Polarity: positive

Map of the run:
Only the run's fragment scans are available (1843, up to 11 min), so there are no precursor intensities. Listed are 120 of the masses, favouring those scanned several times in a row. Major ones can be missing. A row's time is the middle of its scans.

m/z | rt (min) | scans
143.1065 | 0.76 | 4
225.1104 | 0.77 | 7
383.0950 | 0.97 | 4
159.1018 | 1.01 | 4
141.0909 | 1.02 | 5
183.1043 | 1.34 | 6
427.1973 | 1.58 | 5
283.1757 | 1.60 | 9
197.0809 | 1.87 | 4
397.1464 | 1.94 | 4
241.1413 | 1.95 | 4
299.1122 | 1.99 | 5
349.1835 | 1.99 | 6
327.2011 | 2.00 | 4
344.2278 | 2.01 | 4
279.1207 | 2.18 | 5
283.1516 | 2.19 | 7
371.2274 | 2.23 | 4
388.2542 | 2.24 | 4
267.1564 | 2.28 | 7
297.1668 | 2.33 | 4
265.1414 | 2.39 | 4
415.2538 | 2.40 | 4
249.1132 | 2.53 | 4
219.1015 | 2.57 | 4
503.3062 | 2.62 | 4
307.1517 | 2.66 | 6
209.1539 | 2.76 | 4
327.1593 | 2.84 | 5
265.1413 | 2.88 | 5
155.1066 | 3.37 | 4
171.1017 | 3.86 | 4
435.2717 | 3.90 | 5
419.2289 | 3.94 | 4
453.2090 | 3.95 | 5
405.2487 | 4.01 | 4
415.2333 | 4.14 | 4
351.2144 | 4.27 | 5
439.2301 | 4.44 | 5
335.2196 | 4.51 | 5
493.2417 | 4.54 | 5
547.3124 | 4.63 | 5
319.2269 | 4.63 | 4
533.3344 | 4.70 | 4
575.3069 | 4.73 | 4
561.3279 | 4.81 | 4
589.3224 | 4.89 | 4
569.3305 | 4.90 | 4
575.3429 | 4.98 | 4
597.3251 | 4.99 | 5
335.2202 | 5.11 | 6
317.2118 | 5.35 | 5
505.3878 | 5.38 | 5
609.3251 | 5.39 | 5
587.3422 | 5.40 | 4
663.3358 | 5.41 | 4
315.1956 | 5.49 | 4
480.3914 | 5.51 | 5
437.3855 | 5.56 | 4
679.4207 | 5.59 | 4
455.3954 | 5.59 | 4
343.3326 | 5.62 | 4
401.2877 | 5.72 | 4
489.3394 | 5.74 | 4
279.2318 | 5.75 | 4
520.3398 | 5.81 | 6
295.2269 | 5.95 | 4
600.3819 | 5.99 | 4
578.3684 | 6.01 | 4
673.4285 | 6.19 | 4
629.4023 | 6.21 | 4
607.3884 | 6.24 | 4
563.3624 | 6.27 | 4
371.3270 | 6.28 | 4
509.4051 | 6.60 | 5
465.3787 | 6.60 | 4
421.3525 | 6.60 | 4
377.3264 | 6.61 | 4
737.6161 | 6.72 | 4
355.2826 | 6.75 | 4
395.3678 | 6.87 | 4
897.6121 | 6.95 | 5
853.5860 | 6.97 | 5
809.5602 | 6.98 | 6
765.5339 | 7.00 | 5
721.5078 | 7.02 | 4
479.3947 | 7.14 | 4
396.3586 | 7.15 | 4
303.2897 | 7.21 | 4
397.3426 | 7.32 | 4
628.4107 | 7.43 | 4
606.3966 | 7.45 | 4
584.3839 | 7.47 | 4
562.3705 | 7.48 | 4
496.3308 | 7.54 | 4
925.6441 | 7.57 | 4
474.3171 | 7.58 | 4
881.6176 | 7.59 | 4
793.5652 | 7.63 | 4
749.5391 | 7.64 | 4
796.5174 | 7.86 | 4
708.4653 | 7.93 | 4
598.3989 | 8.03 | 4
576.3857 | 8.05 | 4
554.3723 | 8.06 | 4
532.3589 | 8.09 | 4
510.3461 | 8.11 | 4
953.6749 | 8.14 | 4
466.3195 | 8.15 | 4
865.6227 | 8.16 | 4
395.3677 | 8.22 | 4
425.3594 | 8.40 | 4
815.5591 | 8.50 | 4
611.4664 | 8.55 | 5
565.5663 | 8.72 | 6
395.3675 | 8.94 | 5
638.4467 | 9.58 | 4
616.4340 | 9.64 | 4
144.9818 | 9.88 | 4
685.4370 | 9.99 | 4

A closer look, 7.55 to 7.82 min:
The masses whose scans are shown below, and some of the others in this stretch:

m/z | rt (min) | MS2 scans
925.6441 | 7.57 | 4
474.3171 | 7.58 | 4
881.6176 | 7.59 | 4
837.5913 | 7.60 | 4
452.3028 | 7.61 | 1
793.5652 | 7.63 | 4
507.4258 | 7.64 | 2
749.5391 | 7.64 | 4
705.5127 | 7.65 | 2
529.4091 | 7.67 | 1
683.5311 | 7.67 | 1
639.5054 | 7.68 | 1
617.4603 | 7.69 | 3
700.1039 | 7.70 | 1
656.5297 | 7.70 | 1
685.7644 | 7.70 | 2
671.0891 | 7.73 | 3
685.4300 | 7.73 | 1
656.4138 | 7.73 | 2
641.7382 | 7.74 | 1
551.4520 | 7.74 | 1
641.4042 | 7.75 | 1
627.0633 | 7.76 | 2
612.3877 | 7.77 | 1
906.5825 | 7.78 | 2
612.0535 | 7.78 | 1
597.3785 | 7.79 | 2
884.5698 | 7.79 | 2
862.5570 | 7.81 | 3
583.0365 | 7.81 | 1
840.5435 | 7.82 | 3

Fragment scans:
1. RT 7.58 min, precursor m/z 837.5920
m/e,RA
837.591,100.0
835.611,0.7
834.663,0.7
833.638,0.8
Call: Best ion formula, uncertain: C42H86NaO14+. Another ion of the same compound would help confirm this.

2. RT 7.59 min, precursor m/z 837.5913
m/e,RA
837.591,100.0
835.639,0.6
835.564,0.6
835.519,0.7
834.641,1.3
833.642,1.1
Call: Best ion formula, uncertain: C42H86NaO14+. Another ion of the same compound would help confirm this.

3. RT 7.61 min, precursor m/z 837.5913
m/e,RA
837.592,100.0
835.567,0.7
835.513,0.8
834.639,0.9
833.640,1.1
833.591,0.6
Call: Best ion formula, uncertain: C42H86NaO14+. Another ion of the same compound would help confirm this.

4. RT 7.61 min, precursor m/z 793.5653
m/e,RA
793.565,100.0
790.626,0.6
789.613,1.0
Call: Best ion formula, uncertain: C40H82NaO13+. Another ion of the same compound would help confirm this.

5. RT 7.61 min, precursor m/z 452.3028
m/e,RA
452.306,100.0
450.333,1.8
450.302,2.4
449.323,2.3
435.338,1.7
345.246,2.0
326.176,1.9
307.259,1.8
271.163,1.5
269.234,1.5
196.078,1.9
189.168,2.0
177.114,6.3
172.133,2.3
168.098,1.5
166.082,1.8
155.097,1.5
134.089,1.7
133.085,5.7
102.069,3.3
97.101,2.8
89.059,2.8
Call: By mass alone: 97.101 C7H13+, 89.059 C4H9O2+. Often a marker: 89.059 (polyethylene glycol unit); isomers are possible.

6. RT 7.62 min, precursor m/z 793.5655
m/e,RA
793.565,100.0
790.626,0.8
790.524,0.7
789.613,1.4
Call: Best ion formula, uncertain: C40H82NaO13+. Another ion of the same compound would help confirm this.

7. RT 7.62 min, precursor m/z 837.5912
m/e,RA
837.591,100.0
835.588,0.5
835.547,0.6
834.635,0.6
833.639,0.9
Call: Best ion formula, uncertain: C42H86NaO14+. Another ion of the same compound would help confirm this.

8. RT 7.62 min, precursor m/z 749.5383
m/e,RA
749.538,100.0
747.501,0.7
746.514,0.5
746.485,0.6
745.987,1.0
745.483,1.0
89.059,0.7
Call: Best ion formula, uncertain: C38H78NaO12+. Another ion of the same compound would help confirm this.

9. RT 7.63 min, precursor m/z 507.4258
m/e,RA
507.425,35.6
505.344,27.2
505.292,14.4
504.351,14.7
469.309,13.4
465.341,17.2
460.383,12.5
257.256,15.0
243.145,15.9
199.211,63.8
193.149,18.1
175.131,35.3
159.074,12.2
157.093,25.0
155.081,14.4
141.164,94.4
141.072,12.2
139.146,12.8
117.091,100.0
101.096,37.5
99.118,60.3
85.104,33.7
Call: Best ion formula, uncertain: C28H59O7+. Much of the strong signal is not assigned to this ion.

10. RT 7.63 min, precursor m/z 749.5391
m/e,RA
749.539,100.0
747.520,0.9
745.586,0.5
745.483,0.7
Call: Best ion formula, uncertain: C38H78NaO12+. Another ion of the same compound would help confirm this.

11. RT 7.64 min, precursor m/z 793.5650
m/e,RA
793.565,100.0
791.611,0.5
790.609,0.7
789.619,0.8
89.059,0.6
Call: Best ion formula, uncertain: C40H82NaO13+. Another ion of the same compound would help confirm this.

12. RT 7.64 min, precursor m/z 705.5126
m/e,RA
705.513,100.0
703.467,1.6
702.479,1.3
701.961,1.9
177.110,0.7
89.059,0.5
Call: Best ion formula, uncertain: C36H74NaO11+. Another ion of the same compound would help confirm this.

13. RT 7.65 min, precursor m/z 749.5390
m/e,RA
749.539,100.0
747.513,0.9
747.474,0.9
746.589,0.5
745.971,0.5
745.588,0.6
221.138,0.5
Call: Best ion formula, uncertain: C38H78NaO12+. Another ion of the same compound would help confirm this.

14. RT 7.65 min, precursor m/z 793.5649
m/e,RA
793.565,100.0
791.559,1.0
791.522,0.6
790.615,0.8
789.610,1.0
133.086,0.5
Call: Best ion formula, uncertain: C40H82NaO13+. Another ion of the same compound would help confirm this.

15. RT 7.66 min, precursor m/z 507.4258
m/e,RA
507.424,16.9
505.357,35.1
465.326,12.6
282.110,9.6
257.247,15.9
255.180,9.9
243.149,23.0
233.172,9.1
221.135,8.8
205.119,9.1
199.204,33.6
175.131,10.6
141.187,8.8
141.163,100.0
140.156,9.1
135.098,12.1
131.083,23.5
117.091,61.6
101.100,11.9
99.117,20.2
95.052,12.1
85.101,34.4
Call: Ion C28H59O7+, likely [M+H]+ of C28H58O7; structure open. A better scan would help confirm this. Confidence 0.71.
Fragment ions: 85.101 C6H13+; 99.117 C7H15+; 117.091 C6H13O2+; 141.163 C10H21+; 257.247 C16H33O2+; 507.424 precursor

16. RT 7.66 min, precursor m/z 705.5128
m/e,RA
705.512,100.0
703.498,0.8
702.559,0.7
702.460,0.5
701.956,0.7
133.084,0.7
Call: Best ion formula, uncertain: C36H74NaO11+. Another ion of the same compound would help confirm this.

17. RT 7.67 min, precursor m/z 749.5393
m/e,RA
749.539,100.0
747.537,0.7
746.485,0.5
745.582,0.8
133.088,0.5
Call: Best ion formula, uncertain: C38H78NaO12+. Another ion of the same compound would help confirm this.

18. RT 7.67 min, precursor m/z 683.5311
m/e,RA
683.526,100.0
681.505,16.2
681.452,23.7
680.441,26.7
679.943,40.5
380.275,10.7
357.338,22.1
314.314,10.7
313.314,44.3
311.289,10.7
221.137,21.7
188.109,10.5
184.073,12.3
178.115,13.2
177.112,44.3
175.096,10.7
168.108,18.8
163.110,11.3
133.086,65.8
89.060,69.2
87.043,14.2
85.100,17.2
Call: Best ion formula, uncertain: C36H75O11+. A better scan would help confirm this.

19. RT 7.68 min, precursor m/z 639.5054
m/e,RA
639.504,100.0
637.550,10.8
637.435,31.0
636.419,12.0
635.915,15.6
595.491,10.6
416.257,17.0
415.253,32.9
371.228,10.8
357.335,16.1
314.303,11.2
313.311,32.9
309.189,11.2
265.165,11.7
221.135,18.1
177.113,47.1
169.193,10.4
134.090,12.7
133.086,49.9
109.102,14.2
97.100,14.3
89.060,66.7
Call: Best ion formula, uncertain: C34H71O10+.

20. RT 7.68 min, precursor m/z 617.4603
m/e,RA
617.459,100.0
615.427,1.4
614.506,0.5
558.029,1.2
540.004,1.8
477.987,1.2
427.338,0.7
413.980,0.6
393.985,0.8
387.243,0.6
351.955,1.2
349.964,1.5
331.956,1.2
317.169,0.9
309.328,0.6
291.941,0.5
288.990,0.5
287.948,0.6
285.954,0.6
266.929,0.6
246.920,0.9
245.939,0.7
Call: Best ion formula, uncertain: C32H66NaO9+. Another ion of the same compound would help confirm this.

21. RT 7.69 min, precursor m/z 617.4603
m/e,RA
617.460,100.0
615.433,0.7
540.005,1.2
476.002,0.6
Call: Best ion formula, uncertain: C32H66NaO9+. Another ion of the same compound would help confirm this.

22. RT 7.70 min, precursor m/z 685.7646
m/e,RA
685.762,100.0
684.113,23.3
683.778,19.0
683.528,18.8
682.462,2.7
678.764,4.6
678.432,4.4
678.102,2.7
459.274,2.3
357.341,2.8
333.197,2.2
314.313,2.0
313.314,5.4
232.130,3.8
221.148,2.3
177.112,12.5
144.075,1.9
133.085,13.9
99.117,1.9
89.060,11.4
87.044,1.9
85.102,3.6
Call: By mass alone: 99.117 C7H15+, 89.060 C4H9O2+, 87.044 C4H7O2+, 85.102 C6H13+. Often a marker: 89.060 (polyethylene glycol unit); isomers are possible.

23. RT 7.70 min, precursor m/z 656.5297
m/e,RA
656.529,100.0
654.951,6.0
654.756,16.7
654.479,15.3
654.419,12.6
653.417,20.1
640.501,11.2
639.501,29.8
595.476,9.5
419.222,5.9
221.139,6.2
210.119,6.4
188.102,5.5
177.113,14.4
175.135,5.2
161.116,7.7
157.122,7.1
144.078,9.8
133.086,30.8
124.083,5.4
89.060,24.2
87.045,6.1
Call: Best ion formula, uncertain: C34H74NO10+. Confidence 0.75.
Fragment ions: 157.122 C9H17O2+; 175.135 C12H17N+•; 595.476 C32H67O9+ (C2H7NO lost); 639.501 C34H71O10+ (NH3 lost); 640.501 C33H70NO10+ (CH4 lost); 656.529 precursor

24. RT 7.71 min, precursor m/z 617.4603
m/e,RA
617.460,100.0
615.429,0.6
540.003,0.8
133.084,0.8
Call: Best ion formula, uncertain: C32H66NaO9+. Another ion of the same compound would help confirm this.

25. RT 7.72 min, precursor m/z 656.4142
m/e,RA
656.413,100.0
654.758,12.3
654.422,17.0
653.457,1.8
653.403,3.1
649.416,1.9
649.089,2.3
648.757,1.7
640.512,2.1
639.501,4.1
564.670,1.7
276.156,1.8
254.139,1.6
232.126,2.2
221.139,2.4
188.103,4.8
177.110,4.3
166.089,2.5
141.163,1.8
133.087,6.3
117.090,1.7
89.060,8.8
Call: By mass alone: 141.163 C10H21+, 89.060 C4H9O2+. Often a marker: 89.060 (polyethylene glycol unit); isomers are possible.

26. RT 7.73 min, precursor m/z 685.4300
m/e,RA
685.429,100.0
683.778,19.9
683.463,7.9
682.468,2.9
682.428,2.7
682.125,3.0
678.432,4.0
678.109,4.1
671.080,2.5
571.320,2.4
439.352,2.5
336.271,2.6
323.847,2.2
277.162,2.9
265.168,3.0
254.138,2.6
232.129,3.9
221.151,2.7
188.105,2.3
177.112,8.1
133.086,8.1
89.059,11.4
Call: By mass alone: 133.086 C6H13O3+, 89.059 C4H9O2+. Often a marker: 133.086 (polyethylene glycol unit), 89.059 (polyethylene glycol unit); isomers are possible.

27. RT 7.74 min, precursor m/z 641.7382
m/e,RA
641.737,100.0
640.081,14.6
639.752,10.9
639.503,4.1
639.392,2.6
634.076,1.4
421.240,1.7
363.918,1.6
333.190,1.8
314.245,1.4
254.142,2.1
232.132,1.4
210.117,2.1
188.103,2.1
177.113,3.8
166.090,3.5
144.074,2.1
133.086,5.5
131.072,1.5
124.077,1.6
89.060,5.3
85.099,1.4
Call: By mass alone: 133.086 C6H13O3+, 89.060 C4H9O2+. Often a marker: 133.086 (polyethylene glycol unit), 89.060 (polyethylene glycol unit); isomers are possible.

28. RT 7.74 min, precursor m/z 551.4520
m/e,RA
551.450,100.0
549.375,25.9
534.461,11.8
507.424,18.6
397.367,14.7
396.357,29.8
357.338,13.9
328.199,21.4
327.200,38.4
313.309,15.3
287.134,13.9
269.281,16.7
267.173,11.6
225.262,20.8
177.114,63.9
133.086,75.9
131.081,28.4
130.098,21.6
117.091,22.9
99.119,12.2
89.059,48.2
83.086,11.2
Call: Composition C30H63O8+; not identified further. A better scan would help confirm this.

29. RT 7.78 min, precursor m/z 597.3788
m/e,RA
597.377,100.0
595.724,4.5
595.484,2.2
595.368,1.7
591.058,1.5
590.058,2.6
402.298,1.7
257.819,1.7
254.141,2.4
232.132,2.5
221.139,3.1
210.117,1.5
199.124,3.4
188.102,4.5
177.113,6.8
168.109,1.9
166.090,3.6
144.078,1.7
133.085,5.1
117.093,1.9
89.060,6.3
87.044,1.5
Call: By mass alone: 89.060 C4H9O2+, 87.044 C4H7O2+. Often a marker: 89.060 (polyethylene glycol unit); isomers are possible.

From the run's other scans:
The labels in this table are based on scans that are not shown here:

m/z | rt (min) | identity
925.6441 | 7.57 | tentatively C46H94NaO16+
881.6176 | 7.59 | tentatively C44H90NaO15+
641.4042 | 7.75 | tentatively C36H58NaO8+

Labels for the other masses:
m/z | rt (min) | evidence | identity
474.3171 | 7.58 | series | likely an ethoxylated polymer, in a series 44.026 Da apart in neutral mass
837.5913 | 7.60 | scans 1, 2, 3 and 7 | tentatively C42H86NaO14+
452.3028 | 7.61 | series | likely an ethoxylated polymer, in a series 44.026 Da apart in neutral mass
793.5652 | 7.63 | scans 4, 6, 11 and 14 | tentatively C40H82NaO13+
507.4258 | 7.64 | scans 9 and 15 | probably C28H58O7 [M+H]+
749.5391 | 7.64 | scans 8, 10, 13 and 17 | tentatively C38H78NaO12+
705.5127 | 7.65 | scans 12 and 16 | tentatively C36H74NaO11+
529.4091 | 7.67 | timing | probably [M+Na]+ of the molecule that gives 507.4258 (C28H58O7)
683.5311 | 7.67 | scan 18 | tentatively C36H75O11+
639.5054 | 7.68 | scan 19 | tentatively C34H71O10+
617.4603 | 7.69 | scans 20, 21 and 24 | tentatively C32H66NaO9+
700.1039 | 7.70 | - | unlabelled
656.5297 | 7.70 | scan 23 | tentatively C34H74NO10+
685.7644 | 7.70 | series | likely an ethoxylated polymer, in a series 44.026 Da apart in neutral mass
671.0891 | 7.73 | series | likely an ethoxylated polymer, in a series 44.026 Da apart in neutral mass
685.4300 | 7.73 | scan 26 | unlabelled
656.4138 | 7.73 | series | likely an ethoxylated polymer, in a series 44.026 Da apart in neutral mass
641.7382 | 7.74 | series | likely an ethoxylated polymer, in a series 44.026 Da apart in neutral mass
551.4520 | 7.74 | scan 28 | probably C30H63O8+
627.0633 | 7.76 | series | likely an ethoxylated polymer, in a series 44.026 Da apart in neutral mass
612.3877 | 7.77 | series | likely an ethoxylated polymer, in a series 44.026 Da apart in neutral mass
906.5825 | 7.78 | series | likely an ethoxylated polymer, in a series 44.026 Da apart in neutral mass
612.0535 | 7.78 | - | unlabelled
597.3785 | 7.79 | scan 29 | unlabelled
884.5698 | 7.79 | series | likely an ethoxylated polymer, in a series 44.026 Da apart in neutral mass
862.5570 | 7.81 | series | likely an ethoxylated polymer, in a series 44.026 Da apart in neutral mass
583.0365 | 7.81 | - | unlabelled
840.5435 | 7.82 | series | likely an ethoxylated polymer, in a series 44.026 Da apart in neutral mass

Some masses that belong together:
- At 7.64 min, 2 masses probably come from one molecule, C28H58O7: 507.4258 [M+H]+ and 529.4091 [M+Na]+.